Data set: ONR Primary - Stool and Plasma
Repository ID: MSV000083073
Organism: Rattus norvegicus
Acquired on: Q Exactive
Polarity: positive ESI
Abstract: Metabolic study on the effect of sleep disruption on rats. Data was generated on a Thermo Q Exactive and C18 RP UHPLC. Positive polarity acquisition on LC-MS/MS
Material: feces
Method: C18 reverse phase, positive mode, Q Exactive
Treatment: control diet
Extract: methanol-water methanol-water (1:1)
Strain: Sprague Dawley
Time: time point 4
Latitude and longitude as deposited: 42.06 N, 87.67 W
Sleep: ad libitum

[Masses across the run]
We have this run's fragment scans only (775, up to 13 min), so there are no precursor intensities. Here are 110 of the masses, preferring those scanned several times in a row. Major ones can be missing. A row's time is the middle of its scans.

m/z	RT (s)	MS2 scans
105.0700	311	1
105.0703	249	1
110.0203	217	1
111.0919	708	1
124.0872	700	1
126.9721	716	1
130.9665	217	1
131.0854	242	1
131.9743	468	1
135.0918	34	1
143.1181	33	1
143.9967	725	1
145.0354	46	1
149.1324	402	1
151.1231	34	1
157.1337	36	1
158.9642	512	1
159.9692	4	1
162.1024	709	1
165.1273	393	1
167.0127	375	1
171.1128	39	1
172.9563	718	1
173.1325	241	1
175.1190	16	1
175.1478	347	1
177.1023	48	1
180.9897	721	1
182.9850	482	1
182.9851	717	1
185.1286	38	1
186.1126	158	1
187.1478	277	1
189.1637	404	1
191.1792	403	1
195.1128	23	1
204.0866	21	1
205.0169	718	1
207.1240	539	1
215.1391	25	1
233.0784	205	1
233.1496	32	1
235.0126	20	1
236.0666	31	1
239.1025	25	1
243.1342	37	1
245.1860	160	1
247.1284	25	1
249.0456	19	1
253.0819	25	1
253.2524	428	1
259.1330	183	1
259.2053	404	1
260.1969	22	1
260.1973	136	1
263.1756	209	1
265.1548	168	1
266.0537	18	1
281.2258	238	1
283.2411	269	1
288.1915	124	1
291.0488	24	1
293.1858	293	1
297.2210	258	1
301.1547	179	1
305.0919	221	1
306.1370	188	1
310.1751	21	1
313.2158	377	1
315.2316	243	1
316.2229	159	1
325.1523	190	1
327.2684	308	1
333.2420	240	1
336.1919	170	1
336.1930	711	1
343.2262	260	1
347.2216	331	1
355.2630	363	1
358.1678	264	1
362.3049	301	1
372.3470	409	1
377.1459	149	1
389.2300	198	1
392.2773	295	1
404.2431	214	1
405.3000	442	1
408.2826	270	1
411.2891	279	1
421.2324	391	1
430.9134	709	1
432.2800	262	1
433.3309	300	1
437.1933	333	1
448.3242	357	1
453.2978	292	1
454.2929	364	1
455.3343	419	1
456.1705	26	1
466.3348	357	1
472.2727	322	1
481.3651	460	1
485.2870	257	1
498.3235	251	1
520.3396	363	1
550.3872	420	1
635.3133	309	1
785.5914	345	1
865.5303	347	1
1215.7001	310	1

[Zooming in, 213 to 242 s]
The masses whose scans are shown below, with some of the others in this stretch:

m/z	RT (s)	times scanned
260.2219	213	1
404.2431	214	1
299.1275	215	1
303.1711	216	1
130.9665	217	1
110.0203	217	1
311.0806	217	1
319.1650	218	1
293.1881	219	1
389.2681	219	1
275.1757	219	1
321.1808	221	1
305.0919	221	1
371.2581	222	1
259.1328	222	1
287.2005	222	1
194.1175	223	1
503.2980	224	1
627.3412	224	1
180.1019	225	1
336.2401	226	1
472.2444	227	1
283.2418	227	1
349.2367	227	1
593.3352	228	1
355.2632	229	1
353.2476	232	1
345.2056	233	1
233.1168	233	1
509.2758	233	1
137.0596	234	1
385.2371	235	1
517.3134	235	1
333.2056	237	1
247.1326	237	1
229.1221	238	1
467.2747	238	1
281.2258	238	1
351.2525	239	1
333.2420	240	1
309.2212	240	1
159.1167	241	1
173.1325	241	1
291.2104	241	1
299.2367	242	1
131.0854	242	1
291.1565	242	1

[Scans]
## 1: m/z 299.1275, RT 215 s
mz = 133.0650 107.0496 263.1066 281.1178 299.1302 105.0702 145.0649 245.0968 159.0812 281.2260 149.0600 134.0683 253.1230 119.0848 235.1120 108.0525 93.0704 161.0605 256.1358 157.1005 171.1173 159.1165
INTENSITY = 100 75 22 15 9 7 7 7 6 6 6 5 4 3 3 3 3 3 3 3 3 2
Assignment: Level 2: Enterolactone | C18H18O4 | [M+H]+ | O=C1OCC(Cc2cccc(O)c2)C1Cc1cccc(O)c1. Compound class: Lignans, neolignans and related compounds / Furanoid lignans.
Peak formulas, by exact mass:
  299.1302 precursor
  281.1178 C18H17O3+ (loss of H2O)
  263.1066 C18H15O2+ (loss of 2 H2O)
  253.1230 C17H17O2+ (loss of CH2O2)
  245.0968 C18H13O+ (loss of 3 H2O)
  235.1120 C17H15O+ (loss of CH2O2 + H2O)
  161.0605 C10H9O2+ (loss of C8H10O2)
  159.0812 C11H11O+ (loss of C7H8O3)
  149.0600 C9H9O2+ (loss of C9H10O2)
  145.0649 C10H9O+ (loss of C8H10O3)
  133.0650 C9H9O+ (loss of C9H10O3)
  107.0496 C7H7O+ (piece *Cc1cccc(O)c1)
  105.0702 C8H9+ (loss of C10H10O4)

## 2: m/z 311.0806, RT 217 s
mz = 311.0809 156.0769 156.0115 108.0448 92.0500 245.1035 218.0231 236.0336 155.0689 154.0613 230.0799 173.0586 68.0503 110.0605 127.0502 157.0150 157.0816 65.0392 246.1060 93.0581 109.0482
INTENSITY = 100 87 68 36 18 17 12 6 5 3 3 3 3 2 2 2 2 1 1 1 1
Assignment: [M+H]+, C12H14N4O4S, COc1cc(NS(=O)(=O)c2ccc(N)cc2)nc(OC)n1, Sulfadimethoxine [level 2] The isomer Sulfadoxine (COc1ncnc(NS(=O)(=O)c2ccc(N)cc2)c1OC) fits about as well.
Peak formulas, by exact mass:
  311.0809 precursor
  245.1035 C12H13N4O2+ (loss of H2O2S)
  218.0231 C6H8N3O4S+ (loss of C6H7N)
  156.0769 C6H10N3O2+ (loss of C6H5NO2S)
  156.0115 C6H6NO2S+ (loss of C6H9N3O2)
  154.0613 C6H8N3O2+ (loss of C6H7NO2S)
  127.0502 C5H7N2O2+ (loss of C7H8N2O2S)
  110.0605 C6H8NO+
  108.0448 C6H6NO+
  92.0500 C6H6N+
  65.0392 C5H5+

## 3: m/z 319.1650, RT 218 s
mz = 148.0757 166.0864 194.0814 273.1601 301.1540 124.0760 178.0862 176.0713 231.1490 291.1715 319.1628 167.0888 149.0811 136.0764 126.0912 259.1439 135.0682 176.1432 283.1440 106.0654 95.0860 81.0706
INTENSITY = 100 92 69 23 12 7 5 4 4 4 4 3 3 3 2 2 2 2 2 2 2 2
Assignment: Likely formula C17H22N2O4 ([M+H]+, ion C17H23N2O4+).
Peak formulas, by exact mass:
  319.1628 precursor
  273.1601 C16H21N2O2+ (loss of CH2O2)
  194.0814 C10H12NO3+ (loss of C7H11NO)
  178.0862 C10H12NO2+ (loss of C7H11NO2)
  166.0864 C9H12NO2+ (loss of C8H11NO2)
  148.0757 C9H10NO+ (loss of C8H13NO3)
  124.0760 C7H10NO+ (loss of C10H13NO3)

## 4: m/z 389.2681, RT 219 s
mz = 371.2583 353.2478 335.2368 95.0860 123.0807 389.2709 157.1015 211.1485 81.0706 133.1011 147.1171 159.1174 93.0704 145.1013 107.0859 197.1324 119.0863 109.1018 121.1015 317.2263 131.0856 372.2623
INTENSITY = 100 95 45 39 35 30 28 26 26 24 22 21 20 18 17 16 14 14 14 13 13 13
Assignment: The ion is C24H37O4+. Class: Steroids and steroid derivatives.
Peak formulas, by exact mass:
  389.2709 precursor
  371.2583 C24H35O3+ (loss of H2O)
  353.2478 C24H33O2+ (loss of 2 H2O)
  335.2368 C24H31O+ (loss of 3 H2O)
  317.2263 C24H29+
  211.1485 C16H19+ (loss of C8H18O4)
  197.1324 C15H17+ (loss of C9H20O4)
  159.1174 C12H15+
  157.1015 C12H13+
  147.1171 C11H15+
  145.1013 C11H13+
  133.1011 C10H13+
  131.0856 C10H11+
  123.0807 C8H11O+
  121.1015 C9H13+
  119.0863 C9H11+
  109.1018 C8H13+
  107.0859 C8H11+
  95.0860 C7H11+
  93.0704 C7H9+
  81.0706 C6H9+

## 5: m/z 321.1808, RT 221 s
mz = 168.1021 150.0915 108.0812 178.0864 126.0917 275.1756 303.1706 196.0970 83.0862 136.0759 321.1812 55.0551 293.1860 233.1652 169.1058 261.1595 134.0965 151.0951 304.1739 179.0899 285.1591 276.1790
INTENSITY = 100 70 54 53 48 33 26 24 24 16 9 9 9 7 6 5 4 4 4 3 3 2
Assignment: Likely formula C17H24N2O4 ([M+H]+, ion C17H25N2O4+).
Peak formulas, by exact mass:
  321.1812 precursor
  303.1706 C17H23N2O3+ (loss of H2O)
  293.1860 C16H25N2O3+ (loss of CO)
  275.1756 C16H23N2O2+ (loss of CH2O2)
  261.1595 C15H21N2O2+ (loss of C2H4O2)
  233.1652 C14H21N2O+ (loss of C3H4O3)
  196.0970 C10H14NO3+ (loss of C7H11NO)
  178.0864 C10H12NO2+ (loss of C7H13NO2)
  168.1021 C9H14NO2+ (loss of C8H11NO2)
  150.0915 C9H12NO+ (loss of C8H13NO3)
  136.0759 C8H10NO+ (loss of C9H15NO3)
  126.0917 C7H12NO+ (loss of C10H13NO3)
  108.0812 C7H10N+
  83.0862 C6H11+
  55.0551 C4H7+

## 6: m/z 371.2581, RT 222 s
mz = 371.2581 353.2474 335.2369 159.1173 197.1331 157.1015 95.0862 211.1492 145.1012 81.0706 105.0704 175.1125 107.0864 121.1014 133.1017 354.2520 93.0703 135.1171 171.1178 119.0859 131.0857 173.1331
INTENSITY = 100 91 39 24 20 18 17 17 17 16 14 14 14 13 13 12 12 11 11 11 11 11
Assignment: The ion is C24H35O3+.
Peak formulas, by exact mass:
  371.2581 precursor
  353.2474 C24H33O2+ (loss of H2O)
  335.2369 C24H31O+ (loss of 2 H2O)
  211.1492 C16H19+ (loss of C8H16O3)
  197.1331 C15H17+ (loss of C9H18O3)
  175.1125 C12H15O+ (loss of C12H20O2)
  173.1331 C13H17+ (loss of C11H18O3)
  171.1178 C13H15+
  159.1173 C12H15+
  157.1015 C12H13+
  145.1012 C11H13+
  135.1171 C10H15+
  133.1017 C10H13+
  131.0857 C10H11+
  121.1014 C9H13+
  119.0859 C9H11+
  107.0864 C8H11+
  105.0704 C8H9+
  95.0862 C7H11+
  93.0703 C7H9+
  81.0706 C6H9+

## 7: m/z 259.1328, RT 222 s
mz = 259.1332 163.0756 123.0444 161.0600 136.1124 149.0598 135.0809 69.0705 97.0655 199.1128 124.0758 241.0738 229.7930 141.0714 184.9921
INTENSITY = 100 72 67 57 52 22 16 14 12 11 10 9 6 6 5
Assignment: The ion is C16H19O3+.
Peak formulas, by exact mass:
  259.1332 precursor
  199.1128 C14H15O+ (loss of C2H4O2)
  163.0756 C10H11O2+ (loss of C6H8O)
  161.0600 C10H9O2+ (loss of C6H10O)
  149.0598 C9H9O2+ (loss of C7H10O)
  135.0809 C9H11O+ (loss of C7H8O2)
  123.0444 C7H7O2+ (loss of C9H12O)
  97.0655 C6H9O+ (loss of C10H10O2)
  69.0705 C5H9+ (loss of C11H10O3)

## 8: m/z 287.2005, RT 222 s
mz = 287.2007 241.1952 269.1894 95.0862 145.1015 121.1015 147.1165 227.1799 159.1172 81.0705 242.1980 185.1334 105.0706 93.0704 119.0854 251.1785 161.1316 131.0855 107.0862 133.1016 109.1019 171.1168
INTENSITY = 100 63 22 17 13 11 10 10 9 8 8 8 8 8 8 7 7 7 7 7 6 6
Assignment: The ion is C19H27O2+.
Peak formulas, by exact mass:
  287.2007 precursor
  241.1952 C18H25+ (loss of CH2O2)
  227.1799 C17H23+ (loss of C2H4O2)
  185.1334 C14H17+ (loss of C5H10O2)
  171.1168 C13H15+ (loss of C6H12O2)
  159.1172 C12H15+ (loss of C7H12O2)
  147.1165 C11H15+ (loss of C8H12O2)
  145.1015 C11H13+ (loss of C8H14O2)
  133.1016 C10H13+ (loss of C9H14O2)
  131.0855 C10H11+ (loss of C9H16O2)
  121.1015 C9H13+ (loss of C10H14O2)
  119.0854 C9H11+ (loss of C10H16O2)
  109.1019 C8H13+ (loss of C11H14O2)
  107.0862 C8H11+ (loss of C11H16O2)
  105.0706 C8H9+ (loss of C11H18O2)
  95.0862 C7H11+ (loss of C12H16O2)
  93.0704 C7H9+ (loss of C12H18O2)
  81.0705 C6H9+

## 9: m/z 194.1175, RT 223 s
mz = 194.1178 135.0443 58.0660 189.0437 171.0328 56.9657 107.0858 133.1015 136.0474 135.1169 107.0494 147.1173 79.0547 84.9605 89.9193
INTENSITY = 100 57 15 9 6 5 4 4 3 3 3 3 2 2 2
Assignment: The ion is C11H16NO2+.
Peak formulas, by exact mass:
  194.1178 precursor
  135.1169 C10H15+ (loss of CHNO2)
  135.0443 C8H7O2+ (loss of C3H9N)
  133.1015 C10H13+ (loss of CH3NO2)
  107.0858 C8H11+ (loss of C3H5NO2)
  107.0494 C7H7O+ (loss of C4H9NO)
  79.0547 C6H7+ (loss of C5H9NO2)
  58.0660 C3H8N+ (loss of C8H8O2)

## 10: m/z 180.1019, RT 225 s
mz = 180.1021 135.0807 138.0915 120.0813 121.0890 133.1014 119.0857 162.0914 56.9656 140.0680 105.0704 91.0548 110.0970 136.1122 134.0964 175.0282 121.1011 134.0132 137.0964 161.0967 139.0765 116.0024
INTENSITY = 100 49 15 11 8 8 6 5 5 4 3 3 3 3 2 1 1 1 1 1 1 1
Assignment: The ion is C10H14NO2+.
Peak formulas, by exact mass:
  180.1021 precursor
  162.0914 C10H12NO+ (loss of H2O)
  138.0915 C8H12NO+ (loss of C2H2O)
  136.1122 C9H14N+ (loss of CO2)
  135.0807 C9H11O+ (loss of CH3NO)
  121.0890 C8H11N+•
  120.0813 C8H10N+ (loss of C2H4O2)
  119.0857 C9H11+ (loss of CH3NO2)
  110.0970 C7H12N+ (loss of C3H2O2)
  105.0704 C8H9+ (loss of C2H5NO2)
  91.0548 C7H7+ (loss of C3H7NO2)

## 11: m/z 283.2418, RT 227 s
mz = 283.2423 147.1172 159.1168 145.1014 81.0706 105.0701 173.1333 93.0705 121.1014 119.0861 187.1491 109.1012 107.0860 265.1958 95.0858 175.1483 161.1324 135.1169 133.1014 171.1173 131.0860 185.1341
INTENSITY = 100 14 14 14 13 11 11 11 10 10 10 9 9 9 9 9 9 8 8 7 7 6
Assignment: The ion is C21H31+.
Ranked candidates for C21H34O2 [M+H-2H2O]+:
  C=CC1CCC2C3C(O)CC4CC(O)CCC4(C)C3CCC12C: 8%
  C=CC1CCC2C3CCC4CC(O)CCC4(C)C3CC(O)C12C: 8%
  none of these: 84%
Peak formulas, by exact mass:
  283.2423 precursor
  187.1491 C14H19+ (loss of C7H12)
  175.1483 C13H19+ (loss of C8H12)
  173.1333 C13H17+ (loss of C8H14)
  171.1173 C13H15+ (loss of C8H16)
  161.1324 C12H17+ (loss of C9H14)
  159.1168 C12H15+ (loss of C9H16)
  147.1172 C11H15+ (loss of C10H16)
  145.1014 C11H13+ (loss of C10H18)
  135.1169 C10H15+ (loss of C11H16)
  133.1014 C10H13+ (loss of C11H18)
  131.0860 C10H11+ (loss of C11H20)
  121.1014 C9H13+ (loss of C12H18)
  119.0861 C9H11+ (loss of C12H20)
  109.1012 C8H13+ (loss of C13H18)
  107.0860 C8H11+ (loss of C13H20)
  105.0701 C8H9+ (loss of C13H22)
  95.0858 C7H11+ (loss of C14H20)
  93.0705 C7H9+ (loss of C14H22)
  81.0706 C6H9+

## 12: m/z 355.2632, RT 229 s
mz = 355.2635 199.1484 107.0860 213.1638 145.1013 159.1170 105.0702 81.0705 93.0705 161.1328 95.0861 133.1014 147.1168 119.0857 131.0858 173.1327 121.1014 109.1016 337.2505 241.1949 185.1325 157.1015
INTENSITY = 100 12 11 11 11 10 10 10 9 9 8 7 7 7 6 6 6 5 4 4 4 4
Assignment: The ion is C24H35O2+. Class: Steroids and steroid derivatives.
Peak formulas, by exact mass:
  355.2635 precursor
  241.1949 C18H25+ (loss of C6H10O2)
  213.1638 C16H21+ (loss of C8H14O2)
  199.1484 C15H19+ (loss of C9H16O2)
  185.1325 C14H17+ (loss of C10H18O2)
  173.1327 C13H17+ (loss of C11H18O2)
  161.1328 C12H17+ (loss of C12H18O2)
  159.1170 C12H15+ (loss of C12H20O2)
  157.1015 C12H13+ (loss of C12H22O2)
  147.1168 C11H15+
  145.1013 C11H13+
  133.1014 C10H13+
  131.0858 C10H11+
  121.1014 C9H13+
  119.0857 C9H11+
  109.1016 C8H13+
  107.0860 C8H11+
  105.0702 C8H9+
  95.0861 C7H11+
  93.0705 C7H9+
  81.0705 C6H9+

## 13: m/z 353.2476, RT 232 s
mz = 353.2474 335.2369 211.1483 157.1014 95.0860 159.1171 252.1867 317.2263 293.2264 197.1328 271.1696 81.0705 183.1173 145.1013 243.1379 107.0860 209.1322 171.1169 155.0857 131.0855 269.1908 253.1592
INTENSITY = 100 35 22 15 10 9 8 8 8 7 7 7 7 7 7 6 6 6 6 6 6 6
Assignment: The ion is C24H33O2+. Class: Steroids and steroid derivatives.
Peak formulas, by exact mass:
  353.2474 precursor
  335.2369 C24H31O+ (loss of H2O)
  317.2263 C24H29+ (loss of 2 H2O)
  293.2264 C22H29+ (loss of C2H4O2)
  271.1696 C18H23O2+ (loss of C6H10)
  269.1908 C19H25O+ (loss of C5H8O)
  253.1592 C18H21O+ (loss of C6H12O)
  243.1379 C16H19O2+ (loss of C8H14)
  211.1483 C16H19+ (loss of C8H14O2)
  209.1322 C16H17+ (loss of C8H16O2)
  197.1328 C15H17+ (loss of C9H16O2)
  183.1173 C14H15+ (loss of C10H18O2)
  171.1169 C13H15+ (loss of C11H18O2)
  159.1171 C12H15+ (loss of C12H18O2)
  157.1014 C12H13+ (loss of C12H20O2)
  155.0857 C12H11+ (loss of C12H22O2)
  145.1013 C11H13+
  131.0855 C10H11+
  107.0860 C8H11+
  95.0860 C7H11+
  81.0705 C6H9+

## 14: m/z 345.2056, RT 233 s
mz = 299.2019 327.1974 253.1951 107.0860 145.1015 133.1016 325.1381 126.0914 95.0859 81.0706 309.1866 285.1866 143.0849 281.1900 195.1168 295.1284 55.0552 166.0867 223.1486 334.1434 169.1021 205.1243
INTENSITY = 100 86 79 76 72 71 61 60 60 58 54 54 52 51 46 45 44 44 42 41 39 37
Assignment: The ion is C21H29O4+.
Ranked candidates for C21H28O4 [M+H]+:
  CC12CC(=O)C3C(CCC4CC(O)CCC43C)C1CC1OC(=O)C=C12: 6%
  CC1OC(=O)C23CCC4C(CC(=O)C5CC(=O)CCC54C)C2CCC13: 4%
  C=C1C(=O)OC2C=C(C)CC3CC(CCC=C(C)CCC12)CC(=O)O3: 3%
  none of these: 87%
Peak formulas, by exact mass:
  309.1866 C21H25O2+ (loss of 2 H2O)
  299.2019 C20H27O2+ (loss of CH2O2)
  281.1900 C20H25O+ (loss of CH2O2 + H2O)
  253.1951 C19H25+ (loss of C2H4O4)
  223.1486 C17H19+ (loss of C4H10O4)
  195.1168 C15H15+ (loss of C6H14O4)
  169.1021 C13H13+ (loss of C8H16O4)
  145.1015 C11H13+
  143.0849 C11H11+
  133.1016 C10H13+
  107.0860 C8H11+
  95.0859 C7H11+
  81.0706 C6H9+
  55.0552 C4H7+

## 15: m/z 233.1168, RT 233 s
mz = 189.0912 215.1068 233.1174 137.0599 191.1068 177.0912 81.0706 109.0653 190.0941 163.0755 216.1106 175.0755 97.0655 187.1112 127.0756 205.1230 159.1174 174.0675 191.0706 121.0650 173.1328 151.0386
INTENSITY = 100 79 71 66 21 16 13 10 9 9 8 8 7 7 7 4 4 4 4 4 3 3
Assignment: The ion is C14H17O3+.
Peak formulas, by exact mass:
  233.1174 precursor
  215.1068 C14H15O2+ (loss of H2O)
  205.1230 C13H17O2+ (loss of CO)
  191.1068 C12H15O2+ (loss of C2H2O)
  189.0912 C12H13O2+ (loss of C2H4O)
  187.1112 C13H15O+ (loss of CH2O2)
  177.0912 C11H13O2+ (loss of C3H4O)
  175.0755 C11H11O2+ (loss of C3H6O)
  163.0755 C10H11O2+ (loss of C4H6O)
  159.1174 C12H15+ (loss of C2H2O3)
  137.0599 C8H9O2+ (loss of C6H8O)
  127.0756 C7H11O2+ (loss of C7H6O)
  109.0653 C7H9O+ (loss of C7H8O2)
  97.0655 C6H9O+ (loss of C8H8O2)
  81.0706 C6H9+ (loss of C8H8O3)

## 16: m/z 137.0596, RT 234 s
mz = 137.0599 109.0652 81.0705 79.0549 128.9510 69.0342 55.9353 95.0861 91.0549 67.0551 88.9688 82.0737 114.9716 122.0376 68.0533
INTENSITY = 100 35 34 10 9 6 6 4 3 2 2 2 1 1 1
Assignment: The ion is C8H9O2+.
Peak formulas, by exact mass:
  137.0599 precursor
  109.0652 C7H9O+ (loss of CO)
  91.0549 C7H7+ (loss of CH2O2)
  81.0705 C6H9+ (loss of C2O2)
  79.0549 C6H7+ (loss of C2H2O2)
  69.0342 C4H5O+ (loss of C4H4O)
  67.0551 C5H7+ (loss of C3H2O2)

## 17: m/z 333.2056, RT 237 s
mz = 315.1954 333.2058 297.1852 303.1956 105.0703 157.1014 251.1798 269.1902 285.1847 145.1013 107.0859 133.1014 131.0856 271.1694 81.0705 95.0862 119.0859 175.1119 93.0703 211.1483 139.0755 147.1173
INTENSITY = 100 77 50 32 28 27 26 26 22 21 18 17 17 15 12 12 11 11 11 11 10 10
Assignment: The ion is C20H29O4+.
Peak formulas, by exact mass:
  333.2058 precursor
  315.1954 C20H27O3+ (loss of H2O)
  303.1956 C19H27O3+ (loss of CH2O)
  297.1852 C20H25O2+ (loss of 2 H2O)
  285.1847 C19H25O2+ (loss of CH4O2)
  271.1694 C18H23O2+ (loss of C2H6O2)
  269.1902 C19H25O+ (loss of CH2O2 + H2O)
  251.1798 C19H23+
  211.1483 C16H19+ (loss of C4H10O4)
  175.1119 C12H15O+ (loss of C8H14O3)
  157.1014 C12H13+ (loss of C8H16O4)
  147.1173 C11H15+ (loss of C9H14O4)
  145.1013 C11H13+ (loss of C9H16O4)
  139.0755 C8H11O2+ (loss of C12H18O2)
  133.1014 C10H13+
  131.0856 C10H11+
  119.0859 C9H11+
  107.0859 C8H11+
  105.0703 C8H9+
  95.0862 C7H11+
  93.0703 C7H9+
  81.0705 C6H9+

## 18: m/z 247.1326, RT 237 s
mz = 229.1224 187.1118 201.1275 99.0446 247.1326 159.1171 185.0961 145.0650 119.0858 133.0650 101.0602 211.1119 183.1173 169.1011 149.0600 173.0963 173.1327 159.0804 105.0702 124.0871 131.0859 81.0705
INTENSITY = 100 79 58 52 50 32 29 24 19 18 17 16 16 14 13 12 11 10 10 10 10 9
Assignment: The ion is C15H19O3+.
Peak formulas, by exact mass:
  247.1326 precursor
  229.1224 C15H17O2+ (loss of H2O)
  211.1119 C15H15O+ (loss of 2 H2O)
  201.1275 C14H17O+ (loss of CH2O2)
  187.1118 C13H15O+ (loss of C2H4O2)
  185.0961 C13H13O+ (loss of C2H6O2)
  183.1173 C14H15+ (loss of CH2O2 + H2O)
  173.1327 C13H17+ (loss of C2H2O3)
  173.0963 C12H13O+ (loss of C3H6O2)
  169.1011 C13H13+ (loss of C2H6O3)
  159.1171 C12H15+ (loss of C3H4O3)
  159.0804 C11H11O+ (loss of C4H8O2)
  149.0600 C9H9O2+ (loss of C6H10O)
  145.0650 C10H9O+ (loss of C5H10O2)
  133.0650 C9H9O+ (loss of C6H10O2)
  131.0859 C10H11+ (loss of C5H8O3)
  119.0858 C9H11+ (loss of C6H8O3)
  105.0702 C8H9+ (loss of C7H10O3)
  101.0602 C5H9O2+ (loss of C10H10O)
  99.0446 C5H7O2+ (loss of C10H12O)
  81.0705 C6H9+ (loss of C9H10O3)

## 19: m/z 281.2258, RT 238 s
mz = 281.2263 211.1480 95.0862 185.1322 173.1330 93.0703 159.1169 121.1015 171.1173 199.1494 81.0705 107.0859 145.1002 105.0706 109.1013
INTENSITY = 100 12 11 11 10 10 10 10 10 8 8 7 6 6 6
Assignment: The ion is C21H29+.
Peak formulas, by exact mass:
  281.2263 precursor
  211.1480 C16H19+ (loss of C5H10)
  199.1494 C15H19+ (loss of C6H10)
  185.1322 C14H17+ (loss of C7H12)
  173.1330 C13H17+ (loss of C8H12)
  171.1173 C13H15+ (loss of C8H14)
  159.1169 C12H15+ (loss of C9H14)
  121.1015 C9H13+ (loss of C12H16)
  109.1013 C8H13+ (loss of C13H16)
  107.0859 C8H11+ (loss of C13H18)
  105.0706 C8H9+ (loss of C13H20)
  95.0862 C7H11+ (loss of C14H18)
  93.0703 C7H9+ (loss of C14H20)
  81.0705 C6H9+

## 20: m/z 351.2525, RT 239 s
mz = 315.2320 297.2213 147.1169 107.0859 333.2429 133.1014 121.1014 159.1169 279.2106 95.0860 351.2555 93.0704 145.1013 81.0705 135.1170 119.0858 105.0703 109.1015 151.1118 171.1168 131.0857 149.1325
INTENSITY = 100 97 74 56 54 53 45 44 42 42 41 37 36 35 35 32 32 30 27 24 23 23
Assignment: Likely formula C21H34O4 ([M+H]+, ion C21H35O4+). Class: Steroids and steroid derivatives.
Ranked candidates for C21H34O4 [M+H]+:
  3alpha,20alpha,21-Trihydroxy-5beta-pregnane-11-one, CC12CC(=O)C3C(CCC4CC(O)CCC43C)C1CCC2C(O)CO: 30%
  Pregnanetriolone, CC(O)C1(O)CCC2C3CCC4CC(O)CCC4(C)C3C(=O)CC21C: 7%
  none of these: 63%
Peak formulas, by exact mass:
  351.2555 precursor
  333.2429 C21H33O3+ (loss of H2O)
  315.2320 C21H31O2+ (loss of 2 H2O)
  297.2213 C21H29O+ (loss of 3 H2O)
  279.2106 C21H27+
  171.1168 C13H15+
  159.1169 C12H15+ (loss of C9H20O4)
  151.1118 C10H15O+
  149.1325 C11H17+
  147.1169 C11H15+
  145.1013 C11H13+
  135.1170 C10H15+
  133.1014 C10H13+
  131.0857 C10H11+
  121.1014 C9H13+
  119.0858 C9H11+
  109.1015 C8H13+
  107.0859 C8H11+
  105.0703 C8H9+
  95.0860 C7H11+
  93.0704 C7H9+
  81.0705 C6H9+

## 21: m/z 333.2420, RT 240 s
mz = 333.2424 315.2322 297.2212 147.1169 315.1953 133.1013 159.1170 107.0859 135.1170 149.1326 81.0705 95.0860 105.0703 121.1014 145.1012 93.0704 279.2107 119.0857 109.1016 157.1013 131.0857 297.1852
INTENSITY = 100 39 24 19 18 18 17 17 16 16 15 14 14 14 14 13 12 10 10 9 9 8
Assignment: Appears at about the same time as scan 20, and together they fit one molecule, C21H34O4, as [M+H]+ there and [M+H-H2O]+ here. That would make the ion C21H33O3+.
Peak formulas, by exact mass:
  333.2424 precursor
  315.2322 C21H31O2+ (loss of H2O)
  297.2212 C21H29O+ (loss of 2 H2O)
  279.2107 C21H27+ (loss of 3 H2O)
  159.1170 C12H15+ (loss of C9H18O3)
  157.1013 C12H13+ (loss of C9H20O3)
  149.1326 C11H17+ (loss of C10H16O3)
  147.1169 C11H15+ (loss of C10H18O3)
  145.1012 C11H13+ (loss of C10H20O3)
  135.1170 C10H15+ (loss of C11H18O3)
  133.1013 C10H13+
  131.0857 C10H11+
  121.1014 C9H13+
  119.0857 C9H11+
  109.1016 C8H13+
  107.0859 C8H11+
  105.0703 C8H9+
  95.0860 C7H11+
  93.0704 C7H9+
  81.0705 C6H9+

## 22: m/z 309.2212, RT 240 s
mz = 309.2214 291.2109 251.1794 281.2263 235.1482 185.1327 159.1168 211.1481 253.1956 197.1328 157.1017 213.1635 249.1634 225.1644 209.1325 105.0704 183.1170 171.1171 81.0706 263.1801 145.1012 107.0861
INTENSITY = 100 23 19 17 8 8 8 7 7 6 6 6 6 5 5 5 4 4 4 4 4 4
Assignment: The ion is C22H29O+.
Peak formulas, by exact mass:
  309.2214 precursor
  291.2109 C22H27+ (loss of H2O)
  281.2263 C21H29+ (loss of CO)
  263.1801 C20H23+ (loss of C2H6O)
  253.1956 C19H25+ (loss of C3H4O)
  251.1794 C19H23+ (loss of C3H6O)
  249.1634 C19H21+ (loss of C3H8O)
  235.1482 C18H19+ (loss of C4H10O)
  225.1644 C17H21+ (loss of C5H8O)
  213.1635 C16H21+ (loss of C6H8O)
  211.1481 C16H19+ (loss of C6H10O)
  209.1325 C16H17+ (loss of C6H12O)
  197.1328 C15H17+ (loss of C7H12O)
  185.1327 C14H17+ (loss of C8H12O)
  183.1170 C14H15+ (loss of C8H14O)
  171.1171 C13H15+ (loss of C9H14O)
  159.1168 C12H15+ (loss of C10H14O)
  157.1017 C12H13+ (loss of C10H16O)
  145.1012 C11H13+ (loss of C11H16O)
  107.0861 C8H11+
  105.0704 C8H9+
  81.0706 C6H9+

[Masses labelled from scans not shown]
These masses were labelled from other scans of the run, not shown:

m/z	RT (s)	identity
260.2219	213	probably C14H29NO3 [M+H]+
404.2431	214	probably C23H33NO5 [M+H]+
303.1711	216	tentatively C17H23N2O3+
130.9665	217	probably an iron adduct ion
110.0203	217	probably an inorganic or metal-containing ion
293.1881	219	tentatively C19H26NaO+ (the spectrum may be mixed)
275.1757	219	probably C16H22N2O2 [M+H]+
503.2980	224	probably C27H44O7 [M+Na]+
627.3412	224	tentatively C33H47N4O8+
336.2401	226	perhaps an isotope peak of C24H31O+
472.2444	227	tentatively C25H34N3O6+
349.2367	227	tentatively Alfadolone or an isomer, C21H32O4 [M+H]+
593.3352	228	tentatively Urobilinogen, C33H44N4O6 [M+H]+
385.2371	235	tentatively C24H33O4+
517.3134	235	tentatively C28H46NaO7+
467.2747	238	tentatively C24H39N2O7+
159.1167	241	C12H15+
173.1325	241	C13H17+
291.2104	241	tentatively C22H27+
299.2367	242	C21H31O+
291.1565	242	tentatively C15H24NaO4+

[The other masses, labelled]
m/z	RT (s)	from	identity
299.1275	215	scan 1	putatively Enterolactone, C18H18O4 [M+H]+
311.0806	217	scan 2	putatively Sulfadimethoxine or an isomer, C12H14N4O4S [M+H]+, often an added standard
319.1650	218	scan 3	probably C17H22N2O4 [M+H]+
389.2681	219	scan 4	C24H37O4+
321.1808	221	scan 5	probably C17H24N2O4 [M+H]+
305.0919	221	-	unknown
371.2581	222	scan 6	C24H35O3+
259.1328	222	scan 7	C16H19O3+
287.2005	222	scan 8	C19H27O2+
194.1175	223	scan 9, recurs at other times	C11H16NO2+ (perhaps background, or a peak's tail)
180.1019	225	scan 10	C10H14NO2+
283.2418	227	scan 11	C21H31+
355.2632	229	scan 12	C24H35O2+
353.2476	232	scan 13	C24H33O2+
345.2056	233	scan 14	C21H29O4+
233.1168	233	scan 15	C14H17O3+
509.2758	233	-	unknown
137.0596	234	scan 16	C8H9O2+
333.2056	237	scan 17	C20H29O4+
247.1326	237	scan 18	C15H19O3+
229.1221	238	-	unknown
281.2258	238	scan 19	C21H29+
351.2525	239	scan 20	probably C21H34O4 [M+H]+
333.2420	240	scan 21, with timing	probably [M+H-H2O]+ of the molecule that gives 351.2525 (C21H34O4)
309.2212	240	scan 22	C22H29O+
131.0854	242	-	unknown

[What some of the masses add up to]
- At 239 s, 2 masses probably come from one molecule, C21H34O4: 351.2525 [M+H]+ and 333.2420 [M+H-H2O]+.